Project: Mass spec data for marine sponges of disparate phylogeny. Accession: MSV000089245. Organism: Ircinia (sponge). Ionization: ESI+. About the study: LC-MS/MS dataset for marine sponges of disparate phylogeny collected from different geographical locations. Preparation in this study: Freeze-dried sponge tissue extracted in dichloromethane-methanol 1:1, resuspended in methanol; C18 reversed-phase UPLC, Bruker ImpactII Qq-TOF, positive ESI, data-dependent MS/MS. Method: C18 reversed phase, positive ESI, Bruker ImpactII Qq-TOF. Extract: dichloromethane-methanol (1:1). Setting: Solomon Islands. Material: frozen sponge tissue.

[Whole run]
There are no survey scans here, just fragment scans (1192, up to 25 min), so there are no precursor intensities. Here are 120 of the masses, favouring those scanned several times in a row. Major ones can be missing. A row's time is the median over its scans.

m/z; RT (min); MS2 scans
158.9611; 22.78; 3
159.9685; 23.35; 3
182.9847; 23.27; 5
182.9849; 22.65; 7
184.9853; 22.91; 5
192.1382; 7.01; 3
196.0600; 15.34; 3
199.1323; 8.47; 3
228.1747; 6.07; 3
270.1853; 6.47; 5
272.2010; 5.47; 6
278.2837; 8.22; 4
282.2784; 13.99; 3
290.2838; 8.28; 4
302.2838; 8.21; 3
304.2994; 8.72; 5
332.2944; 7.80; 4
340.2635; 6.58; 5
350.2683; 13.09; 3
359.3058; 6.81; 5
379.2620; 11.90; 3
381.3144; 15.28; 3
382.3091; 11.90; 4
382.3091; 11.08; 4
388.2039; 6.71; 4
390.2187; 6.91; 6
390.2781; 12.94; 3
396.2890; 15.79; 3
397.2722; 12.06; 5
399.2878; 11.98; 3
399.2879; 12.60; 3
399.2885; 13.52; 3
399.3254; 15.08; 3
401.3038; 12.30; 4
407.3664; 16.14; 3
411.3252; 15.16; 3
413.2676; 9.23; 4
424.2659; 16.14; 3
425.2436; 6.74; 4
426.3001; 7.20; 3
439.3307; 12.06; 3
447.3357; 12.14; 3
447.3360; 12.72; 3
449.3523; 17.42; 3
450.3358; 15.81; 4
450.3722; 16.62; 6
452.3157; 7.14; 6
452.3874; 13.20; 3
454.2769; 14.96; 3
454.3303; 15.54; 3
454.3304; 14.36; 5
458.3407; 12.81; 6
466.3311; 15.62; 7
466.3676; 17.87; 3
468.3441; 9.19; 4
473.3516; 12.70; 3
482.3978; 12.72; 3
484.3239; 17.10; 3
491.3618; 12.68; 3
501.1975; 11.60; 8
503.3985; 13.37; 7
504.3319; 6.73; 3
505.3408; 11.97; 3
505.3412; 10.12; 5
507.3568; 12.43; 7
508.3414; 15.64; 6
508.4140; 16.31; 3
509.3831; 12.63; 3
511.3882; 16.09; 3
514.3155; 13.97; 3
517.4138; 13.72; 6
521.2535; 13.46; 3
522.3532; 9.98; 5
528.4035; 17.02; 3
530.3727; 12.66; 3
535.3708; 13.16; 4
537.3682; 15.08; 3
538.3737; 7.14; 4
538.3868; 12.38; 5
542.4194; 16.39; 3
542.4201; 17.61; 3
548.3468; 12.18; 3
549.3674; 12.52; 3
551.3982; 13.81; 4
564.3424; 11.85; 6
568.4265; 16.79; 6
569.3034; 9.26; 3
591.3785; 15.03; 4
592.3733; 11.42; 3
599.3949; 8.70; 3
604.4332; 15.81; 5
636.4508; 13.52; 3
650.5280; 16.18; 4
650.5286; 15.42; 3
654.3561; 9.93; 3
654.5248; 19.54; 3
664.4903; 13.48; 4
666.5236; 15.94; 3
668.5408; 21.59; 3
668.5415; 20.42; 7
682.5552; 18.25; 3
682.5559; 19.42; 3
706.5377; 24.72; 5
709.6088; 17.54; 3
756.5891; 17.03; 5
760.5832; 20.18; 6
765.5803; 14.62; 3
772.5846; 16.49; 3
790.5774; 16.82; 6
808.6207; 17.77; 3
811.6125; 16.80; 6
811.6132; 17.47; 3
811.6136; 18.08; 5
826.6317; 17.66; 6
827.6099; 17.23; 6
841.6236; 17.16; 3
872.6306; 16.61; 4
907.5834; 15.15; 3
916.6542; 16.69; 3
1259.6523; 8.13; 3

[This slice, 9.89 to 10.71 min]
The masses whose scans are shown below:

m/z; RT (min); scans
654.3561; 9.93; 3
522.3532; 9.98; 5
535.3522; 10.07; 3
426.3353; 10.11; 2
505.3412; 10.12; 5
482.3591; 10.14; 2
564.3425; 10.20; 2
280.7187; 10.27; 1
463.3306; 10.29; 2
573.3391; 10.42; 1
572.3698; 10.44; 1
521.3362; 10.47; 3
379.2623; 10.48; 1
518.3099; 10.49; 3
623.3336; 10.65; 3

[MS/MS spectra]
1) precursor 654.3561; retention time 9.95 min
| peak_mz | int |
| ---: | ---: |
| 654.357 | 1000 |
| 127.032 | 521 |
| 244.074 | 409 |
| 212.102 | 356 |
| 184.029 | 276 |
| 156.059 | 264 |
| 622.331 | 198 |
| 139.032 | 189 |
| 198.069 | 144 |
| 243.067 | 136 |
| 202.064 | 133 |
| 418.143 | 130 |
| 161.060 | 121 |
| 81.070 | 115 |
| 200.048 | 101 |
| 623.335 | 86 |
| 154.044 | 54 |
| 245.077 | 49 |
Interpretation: Losses from the precursor: CH4O to 622.331. Fragments with one fitting formula: 81.070 C6H9+.

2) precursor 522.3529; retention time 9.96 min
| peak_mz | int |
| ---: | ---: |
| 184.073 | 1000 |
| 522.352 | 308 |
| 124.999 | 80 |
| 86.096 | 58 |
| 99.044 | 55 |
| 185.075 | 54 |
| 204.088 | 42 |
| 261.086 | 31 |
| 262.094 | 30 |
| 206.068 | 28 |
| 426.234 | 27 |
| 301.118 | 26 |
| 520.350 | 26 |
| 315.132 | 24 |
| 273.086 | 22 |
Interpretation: Composition C26H53NO7P+; not identified further. Confidence 1.00. Likely class: Glycerophospholipids.
Peak assignments:
184.073 = C5H15NO4P+
124.999 = C2H6O4P+
99.044 = C5H7O2+
86.096 = C5H12N+

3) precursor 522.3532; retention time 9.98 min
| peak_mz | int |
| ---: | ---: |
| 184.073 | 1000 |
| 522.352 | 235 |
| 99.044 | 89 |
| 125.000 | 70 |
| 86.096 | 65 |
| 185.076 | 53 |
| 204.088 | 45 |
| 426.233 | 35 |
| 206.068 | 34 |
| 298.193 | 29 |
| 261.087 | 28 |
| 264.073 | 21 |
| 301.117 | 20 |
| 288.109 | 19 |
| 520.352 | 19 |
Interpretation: Composition C26H53NO7P+; not identified further. Confidence 1.00. Likely class: Glycerophospholipids.
Peak assignments:
522.352 = precursor
184.073 = C5H15NO4P+
125.000 = C2H6O4P+
99.044 = C5H7O2+
86.096 = C5H12N+

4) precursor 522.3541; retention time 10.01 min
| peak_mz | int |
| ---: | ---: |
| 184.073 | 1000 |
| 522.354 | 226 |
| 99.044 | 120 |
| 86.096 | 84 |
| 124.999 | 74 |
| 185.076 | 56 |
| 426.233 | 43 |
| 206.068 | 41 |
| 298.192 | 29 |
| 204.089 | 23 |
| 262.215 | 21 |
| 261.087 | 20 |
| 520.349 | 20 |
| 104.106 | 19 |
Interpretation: Composition C26H53NO7P+; not identified further. Confidence 1.00. Likely class: Glycerophospholipids.
Peak assignments:
184.073 = C5H15NO4P+
124.999 = C2H6O4P+
99.044 = C5H7O2+
86.096 = C5H12N+

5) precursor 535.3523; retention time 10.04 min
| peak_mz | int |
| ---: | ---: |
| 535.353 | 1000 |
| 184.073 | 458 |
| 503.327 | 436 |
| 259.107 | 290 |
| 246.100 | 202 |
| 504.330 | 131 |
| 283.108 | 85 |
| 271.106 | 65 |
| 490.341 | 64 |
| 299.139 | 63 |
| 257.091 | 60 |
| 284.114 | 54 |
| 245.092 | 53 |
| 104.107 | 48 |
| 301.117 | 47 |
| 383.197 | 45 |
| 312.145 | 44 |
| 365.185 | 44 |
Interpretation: Losses from the precursor: CH4O to 503.327. Fragments with one fitting formula: 104.107 C5H14NO+. Formula candidates: C33H47N2O4+, score 0.41.

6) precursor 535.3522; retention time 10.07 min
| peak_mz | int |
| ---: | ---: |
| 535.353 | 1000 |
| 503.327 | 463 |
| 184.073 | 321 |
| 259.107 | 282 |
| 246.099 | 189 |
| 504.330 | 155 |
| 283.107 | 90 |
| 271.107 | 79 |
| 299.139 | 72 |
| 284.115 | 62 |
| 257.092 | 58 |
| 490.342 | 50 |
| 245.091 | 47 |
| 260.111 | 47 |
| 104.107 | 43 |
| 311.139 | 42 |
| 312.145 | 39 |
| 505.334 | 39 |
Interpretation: Losses from the precursor: CH4O to 503.327. Fragments with one fitting formula: 104.107 C5H14NO+. Formula candidates: C33H47N2O4+, score 0.24.

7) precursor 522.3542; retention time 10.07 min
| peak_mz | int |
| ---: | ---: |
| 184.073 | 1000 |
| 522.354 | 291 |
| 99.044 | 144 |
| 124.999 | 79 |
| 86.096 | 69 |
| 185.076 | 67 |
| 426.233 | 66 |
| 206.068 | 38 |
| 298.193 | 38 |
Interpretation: Composition C26H53NO7P+; not identified further. Confidence 1.00. Likely class: Glycerophospholipids.
Peak assignments:
522.354 = precursor
184.073 = C5H15NO4P+
124.999 = C2H6O4P+
99.044 = C5H7O2+
86.096 = C5H12N+

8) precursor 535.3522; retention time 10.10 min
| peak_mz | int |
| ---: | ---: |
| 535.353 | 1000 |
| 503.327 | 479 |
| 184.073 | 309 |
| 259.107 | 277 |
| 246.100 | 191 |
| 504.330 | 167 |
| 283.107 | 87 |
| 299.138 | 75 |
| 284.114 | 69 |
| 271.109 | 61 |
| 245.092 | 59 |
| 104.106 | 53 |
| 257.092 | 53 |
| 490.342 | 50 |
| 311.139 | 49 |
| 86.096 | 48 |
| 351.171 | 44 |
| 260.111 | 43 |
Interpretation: Losses from the precursor: CH4O to 503.327. Fragments with one fitting formula: 104.106 C5H14NO+, 86.096 C5H12N+. Formula candidates: C33H47N2O4+, score 0.30.

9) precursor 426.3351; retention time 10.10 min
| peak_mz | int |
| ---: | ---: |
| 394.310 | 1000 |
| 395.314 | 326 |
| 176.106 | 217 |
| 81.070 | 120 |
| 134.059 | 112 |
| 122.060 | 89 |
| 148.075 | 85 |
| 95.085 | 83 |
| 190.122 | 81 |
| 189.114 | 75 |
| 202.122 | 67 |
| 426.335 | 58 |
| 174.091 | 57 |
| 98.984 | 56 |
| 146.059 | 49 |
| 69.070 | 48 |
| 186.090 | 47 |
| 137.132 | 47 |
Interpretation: Composition C28H44NO2+; not identified further. Confidence 1.00. Likely class: Prenol lipids.
Peak assignments:
426.335 = precursor
394.310 = C27H40NO+ loss of CH4O
202.122 = C13H16NO+
190.122 = C12H16NO+
186.090 = C12H12NO+
176.106 = C11H14NO+
174.091 = C11H12NO+
148.075 = C9H10NO+
146.059 = C9H8NO+
137.132 = C10H17+
134.059 = C8H8NO+
122.060 = C7H8NO+
95.085 = C7H11+
81.070 = C6H9+
69.070 = C5H9+

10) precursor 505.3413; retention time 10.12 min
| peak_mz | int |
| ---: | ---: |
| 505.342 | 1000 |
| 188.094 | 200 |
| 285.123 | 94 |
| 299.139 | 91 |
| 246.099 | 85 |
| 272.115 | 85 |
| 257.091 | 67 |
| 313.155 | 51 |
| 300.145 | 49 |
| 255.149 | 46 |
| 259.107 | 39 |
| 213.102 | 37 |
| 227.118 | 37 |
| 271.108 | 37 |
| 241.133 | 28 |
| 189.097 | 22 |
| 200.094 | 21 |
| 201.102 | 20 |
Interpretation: Formula candidates: C32H45N2O3+, score 0.46.

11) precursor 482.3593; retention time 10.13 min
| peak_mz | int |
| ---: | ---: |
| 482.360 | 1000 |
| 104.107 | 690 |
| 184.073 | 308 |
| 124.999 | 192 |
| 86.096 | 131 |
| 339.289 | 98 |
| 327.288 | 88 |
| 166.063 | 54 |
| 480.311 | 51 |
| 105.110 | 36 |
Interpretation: C24H52NO6P, seen as [M+H]+: LPC O-16:0. Branching and the place of the chain on the backbone are not determined. (ether lysophosphatidylcholine).
Peak assignments:
482.360 = precursor
184.073 = C5H15NO4P+
166.063 = C5H13NO3P+
124.999 = C2H6O4P+
104.107 = C5H14NO+
86.096 = C5H12N+

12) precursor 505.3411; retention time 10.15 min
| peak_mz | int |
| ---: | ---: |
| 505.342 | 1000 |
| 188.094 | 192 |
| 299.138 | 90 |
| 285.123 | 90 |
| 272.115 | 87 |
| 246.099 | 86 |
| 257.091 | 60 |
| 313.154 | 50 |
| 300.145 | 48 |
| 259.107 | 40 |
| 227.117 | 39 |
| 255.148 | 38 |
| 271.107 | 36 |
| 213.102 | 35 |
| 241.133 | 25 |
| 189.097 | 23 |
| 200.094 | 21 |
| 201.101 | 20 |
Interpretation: Formula candidates: C32H45N2O3+, score 0.50. The first would be C32H44N2O3 as [M+H]+. Under C32H45N2O3+: fragments: 313.154 C18H21N2O3+, 299.138 C17H19N2O3+, 285.123 C16H17N2O3+, 271.107 C15H15N2O3+, 259.107 C14H15N2O3+, 257.091 C14H13N2O3+, 255.148 C16H19N2O+, 241.133 C15H17N2O+, 227.117 C14H15N2O+, 213.102 C13H13N2O+, 201.101 C12H13N2O+.

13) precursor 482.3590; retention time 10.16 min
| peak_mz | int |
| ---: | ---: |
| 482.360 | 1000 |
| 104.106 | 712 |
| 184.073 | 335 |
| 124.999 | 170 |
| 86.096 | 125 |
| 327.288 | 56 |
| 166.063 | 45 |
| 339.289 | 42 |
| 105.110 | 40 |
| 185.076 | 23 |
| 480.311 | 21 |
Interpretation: A weak lead: LPC O-16:0, C24H52NO6P, [M+H]+. Confidence 0.62.
Peak assignments:
482.360 = precursor
339.289 = C21H39O3+
327.288 = C20H39O3+
184.073 = C5H15NO4P+
166.063 = C5H13NO3P+
124.999 = C2H6O4P+
104.106 = C5H14NO+
86.096 = C5H12N+

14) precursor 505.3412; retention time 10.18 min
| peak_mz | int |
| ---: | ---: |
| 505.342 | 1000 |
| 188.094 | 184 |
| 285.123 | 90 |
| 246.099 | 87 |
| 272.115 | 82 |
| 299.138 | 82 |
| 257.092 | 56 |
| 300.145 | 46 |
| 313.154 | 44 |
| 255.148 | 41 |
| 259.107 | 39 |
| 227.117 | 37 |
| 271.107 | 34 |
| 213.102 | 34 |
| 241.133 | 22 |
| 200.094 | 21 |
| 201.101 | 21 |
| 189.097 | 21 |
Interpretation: Formula candidates: C32H45N2O3+, score 0.51. The first would be C32H44N2O3 as [M+H]+. Under C32H45N2O3+: fragments: 313.154 C18H21N2O3+, 299.138 C17H19N2O3+, 285.123 C16H17N2O3+, 271.107 C15H15N2O3+, 259.107 C14H15N2O3+, 257.092 C14H13N2O3+, 255.148 C16H19N2O+, 241.133 C15H17N2O+, 227.117 C14H15N2O+, 213.102 C13H13N2O+, 201.101 C12H13N2O+.

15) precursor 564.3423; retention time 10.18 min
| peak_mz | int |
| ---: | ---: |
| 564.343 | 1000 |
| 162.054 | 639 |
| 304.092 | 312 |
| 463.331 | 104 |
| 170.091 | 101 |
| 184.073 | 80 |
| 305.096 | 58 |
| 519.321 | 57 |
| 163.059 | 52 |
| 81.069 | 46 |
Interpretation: Fragments with one fitting formula: 170.091 C7H12N3O2+, 81.069 C6H9+. Formula candidates: C33H46N3O5+, score 0.37.

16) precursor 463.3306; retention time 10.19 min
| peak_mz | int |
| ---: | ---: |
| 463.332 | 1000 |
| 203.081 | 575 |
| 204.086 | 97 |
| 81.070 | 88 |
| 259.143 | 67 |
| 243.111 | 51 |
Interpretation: C30H43N2O2+; most likely C30H42N2O2 as [M+H]+. No structure assigned. Confidence 0.84.
Peak assignments:
463.332 = precursor
259.143 = C15H19N2O2+
243.111 = C14H15N2O2+
203.081 = C11H11N2O2+
81.070 = C6H9+

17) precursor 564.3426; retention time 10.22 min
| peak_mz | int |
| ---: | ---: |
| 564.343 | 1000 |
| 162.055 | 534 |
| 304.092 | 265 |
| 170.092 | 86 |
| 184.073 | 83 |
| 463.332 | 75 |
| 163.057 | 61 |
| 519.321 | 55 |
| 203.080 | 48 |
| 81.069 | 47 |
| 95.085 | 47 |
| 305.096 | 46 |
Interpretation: Losses from the precursor: CH3NO to 519.321. Fragments with one fitting formula: 95.085 C7H11+, 81.069 C6H9+. Formula candidates: C33H46N3O5+, score 0.42.

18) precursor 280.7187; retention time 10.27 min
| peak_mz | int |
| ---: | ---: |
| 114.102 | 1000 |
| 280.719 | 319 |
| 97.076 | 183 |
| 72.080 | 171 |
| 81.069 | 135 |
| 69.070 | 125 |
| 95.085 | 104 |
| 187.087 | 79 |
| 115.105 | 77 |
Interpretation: Fragments with one fitting formula: 72.080 C4H10N+, 69.070 C5H9+.

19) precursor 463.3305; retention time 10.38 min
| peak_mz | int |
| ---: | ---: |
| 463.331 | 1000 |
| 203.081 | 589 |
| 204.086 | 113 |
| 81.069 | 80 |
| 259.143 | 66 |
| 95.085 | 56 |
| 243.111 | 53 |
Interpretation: C30H43N2O2+; most likely C30H42N2O2 as [M+H]+. No structure assigned. Confidence 0.84.
Peak assignments:
463.331 = precursor
259.143 = C15H19N2O2+
243.111 = C14H15N2O2+
203.081 = C11H11N2O2+
95.085 = C7H11+
81.069 = C6H9+

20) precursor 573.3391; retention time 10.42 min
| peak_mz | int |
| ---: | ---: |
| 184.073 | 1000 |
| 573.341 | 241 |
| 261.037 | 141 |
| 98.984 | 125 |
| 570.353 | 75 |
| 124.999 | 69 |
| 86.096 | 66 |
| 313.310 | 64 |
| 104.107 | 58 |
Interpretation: Fragments with one fitting formula: 104.107 C5H14NO+, 86.096 C5H12N+.

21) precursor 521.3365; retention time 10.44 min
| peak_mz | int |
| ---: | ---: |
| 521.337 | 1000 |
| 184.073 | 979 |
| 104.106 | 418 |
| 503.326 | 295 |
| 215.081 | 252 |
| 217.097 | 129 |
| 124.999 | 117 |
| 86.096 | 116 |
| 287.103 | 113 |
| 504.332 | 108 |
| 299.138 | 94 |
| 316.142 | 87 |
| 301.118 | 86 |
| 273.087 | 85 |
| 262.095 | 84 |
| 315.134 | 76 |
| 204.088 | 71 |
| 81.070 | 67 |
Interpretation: Losses from the precursor: H2O to 503.326. Fragments with one fitting formula: 104.106 C5H14NO+, 86.096 C5H12N+, 81.070 C6H9+. Possible markers: 104.106 (choline).

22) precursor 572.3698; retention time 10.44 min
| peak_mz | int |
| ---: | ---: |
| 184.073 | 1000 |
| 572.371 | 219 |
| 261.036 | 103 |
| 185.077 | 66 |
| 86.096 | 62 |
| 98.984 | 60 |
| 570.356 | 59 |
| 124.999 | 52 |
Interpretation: Composition C30H55NO7P+; not identified further. Confidence 0.95. Likely class: Glycerophospholipids. This scan alone may not settle the call.
Peak assignments:
572.371 = precursor
184.073 = C5H15NO4P+
124.999 = C2H6O4P+
98.984 = H4O4P+
86.096 = C5H12N+

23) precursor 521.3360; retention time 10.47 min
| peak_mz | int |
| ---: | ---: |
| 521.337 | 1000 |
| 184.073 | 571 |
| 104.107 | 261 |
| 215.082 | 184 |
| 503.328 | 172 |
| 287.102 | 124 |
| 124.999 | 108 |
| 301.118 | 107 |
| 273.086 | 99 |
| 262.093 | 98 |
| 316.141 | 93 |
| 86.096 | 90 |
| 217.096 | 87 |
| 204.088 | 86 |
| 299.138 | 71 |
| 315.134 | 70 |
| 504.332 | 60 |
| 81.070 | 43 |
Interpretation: Formula candidates: C32H45N2O4+, score 0.89. Under C32H45N2O4+: assigned product ions: 503.328 C32H43N2O3+, 315.134 C17H19N2O4+, 301.118 C16H17N2O4+, 299.138 C17H19N2O3+, 287.102 C15H15N2O4+, 273.086 C14H13N2O4+, 217.096 C12H13N2O2+, 215.082 C12H11N2O2+, 104.107 C5H14NO+, 86.096 C5H12N+, 81.070 C6H9+. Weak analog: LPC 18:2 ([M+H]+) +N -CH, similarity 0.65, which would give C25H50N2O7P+.

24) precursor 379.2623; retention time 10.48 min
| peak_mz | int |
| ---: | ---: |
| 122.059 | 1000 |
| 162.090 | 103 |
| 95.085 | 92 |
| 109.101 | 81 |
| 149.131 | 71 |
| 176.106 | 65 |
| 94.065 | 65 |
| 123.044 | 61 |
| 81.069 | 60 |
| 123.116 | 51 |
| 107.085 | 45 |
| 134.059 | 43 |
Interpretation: Fragments with one fitting formula: 149.131 C11H17+, 123.116 C9H15+, 123.044 C7H7O2+, 109.101 C8H13+, 95.085 C7H11+, 94.065 C6H8N+, 81.069 C6H9+.

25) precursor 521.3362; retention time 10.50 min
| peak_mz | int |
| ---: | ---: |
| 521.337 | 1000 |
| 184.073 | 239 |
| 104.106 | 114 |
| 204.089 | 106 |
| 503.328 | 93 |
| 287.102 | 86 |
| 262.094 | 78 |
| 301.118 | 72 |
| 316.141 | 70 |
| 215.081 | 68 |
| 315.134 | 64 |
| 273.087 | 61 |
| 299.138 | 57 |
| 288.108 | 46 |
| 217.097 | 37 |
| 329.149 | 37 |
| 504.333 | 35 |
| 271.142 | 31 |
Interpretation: Precursor ion composition C32H45N2O4+; no structure assigned.
Peak assignments:
521.337 = precursor
329.149 = C18H21N2O4+
316.141 = C17H20N2O4+•
315.134 = C17H19N2O4+
301.118 = C16H17N2O4+
299.138 = C17H19N2O3+
287.102 = C15H15N2O4+
273.087 = C14H13N2O4+
271.142 = C16H19N2O2+
262.094 = C13H14N2O4+•
217.097 = C12H13N2O2+
215.081 = C12H11N2O2+
204.089 = C11H12N2O2+•
104.106 = C5H14NO+

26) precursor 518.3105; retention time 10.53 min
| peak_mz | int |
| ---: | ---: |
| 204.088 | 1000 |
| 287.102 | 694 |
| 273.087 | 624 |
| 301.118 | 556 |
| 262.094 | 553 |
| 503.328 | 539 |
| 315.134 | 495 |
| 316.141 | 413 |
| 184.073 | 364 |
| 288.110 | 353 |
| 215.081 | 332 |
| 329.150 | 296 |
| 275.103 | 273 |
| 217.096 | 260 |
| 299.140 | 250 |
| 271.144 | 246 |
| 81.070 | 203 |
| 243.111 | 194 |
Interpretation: Fragments with one fitting formula: 81.070 C6H9+.

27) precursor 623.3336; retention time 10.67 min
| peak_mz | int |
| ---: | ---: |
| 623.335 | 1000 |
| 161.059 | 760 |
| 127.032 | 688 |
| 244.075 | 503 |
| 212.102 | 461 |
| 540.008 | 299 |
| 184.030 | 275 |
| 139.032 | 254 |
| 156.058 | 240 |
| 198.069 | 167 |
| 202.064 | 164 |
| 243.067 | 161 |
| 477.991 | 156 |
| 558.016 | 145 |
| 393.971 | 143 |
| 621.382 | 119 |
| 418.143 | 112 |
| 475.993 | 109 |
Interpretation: No annotation.

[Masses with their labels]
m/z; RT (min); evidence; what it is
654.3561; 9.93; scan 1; no label
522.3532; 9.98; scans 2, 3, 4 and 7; C26H53NO7P+
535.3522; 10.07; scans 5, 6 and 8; no label
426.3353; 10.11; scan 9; C28H44NO2+
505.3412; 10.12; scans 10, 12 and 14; no label
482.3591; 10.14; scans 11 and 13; putatively LPC O-16:0, C24H52NO6P [M+H]+
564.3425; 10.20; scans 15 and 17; no label
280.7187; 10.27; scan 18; no label
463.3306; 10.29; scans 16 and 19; probably C30H42N2O2 [M+H]+
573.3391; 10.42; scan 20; no label
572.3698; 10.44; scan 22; probably C30H55NO7P+
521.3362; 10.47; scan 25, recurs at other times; C32H45N2O4+ (perhaps background, or a peak's tail)
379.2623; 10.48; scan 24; no label
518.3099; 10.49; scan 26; no label
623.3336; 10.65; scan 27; no label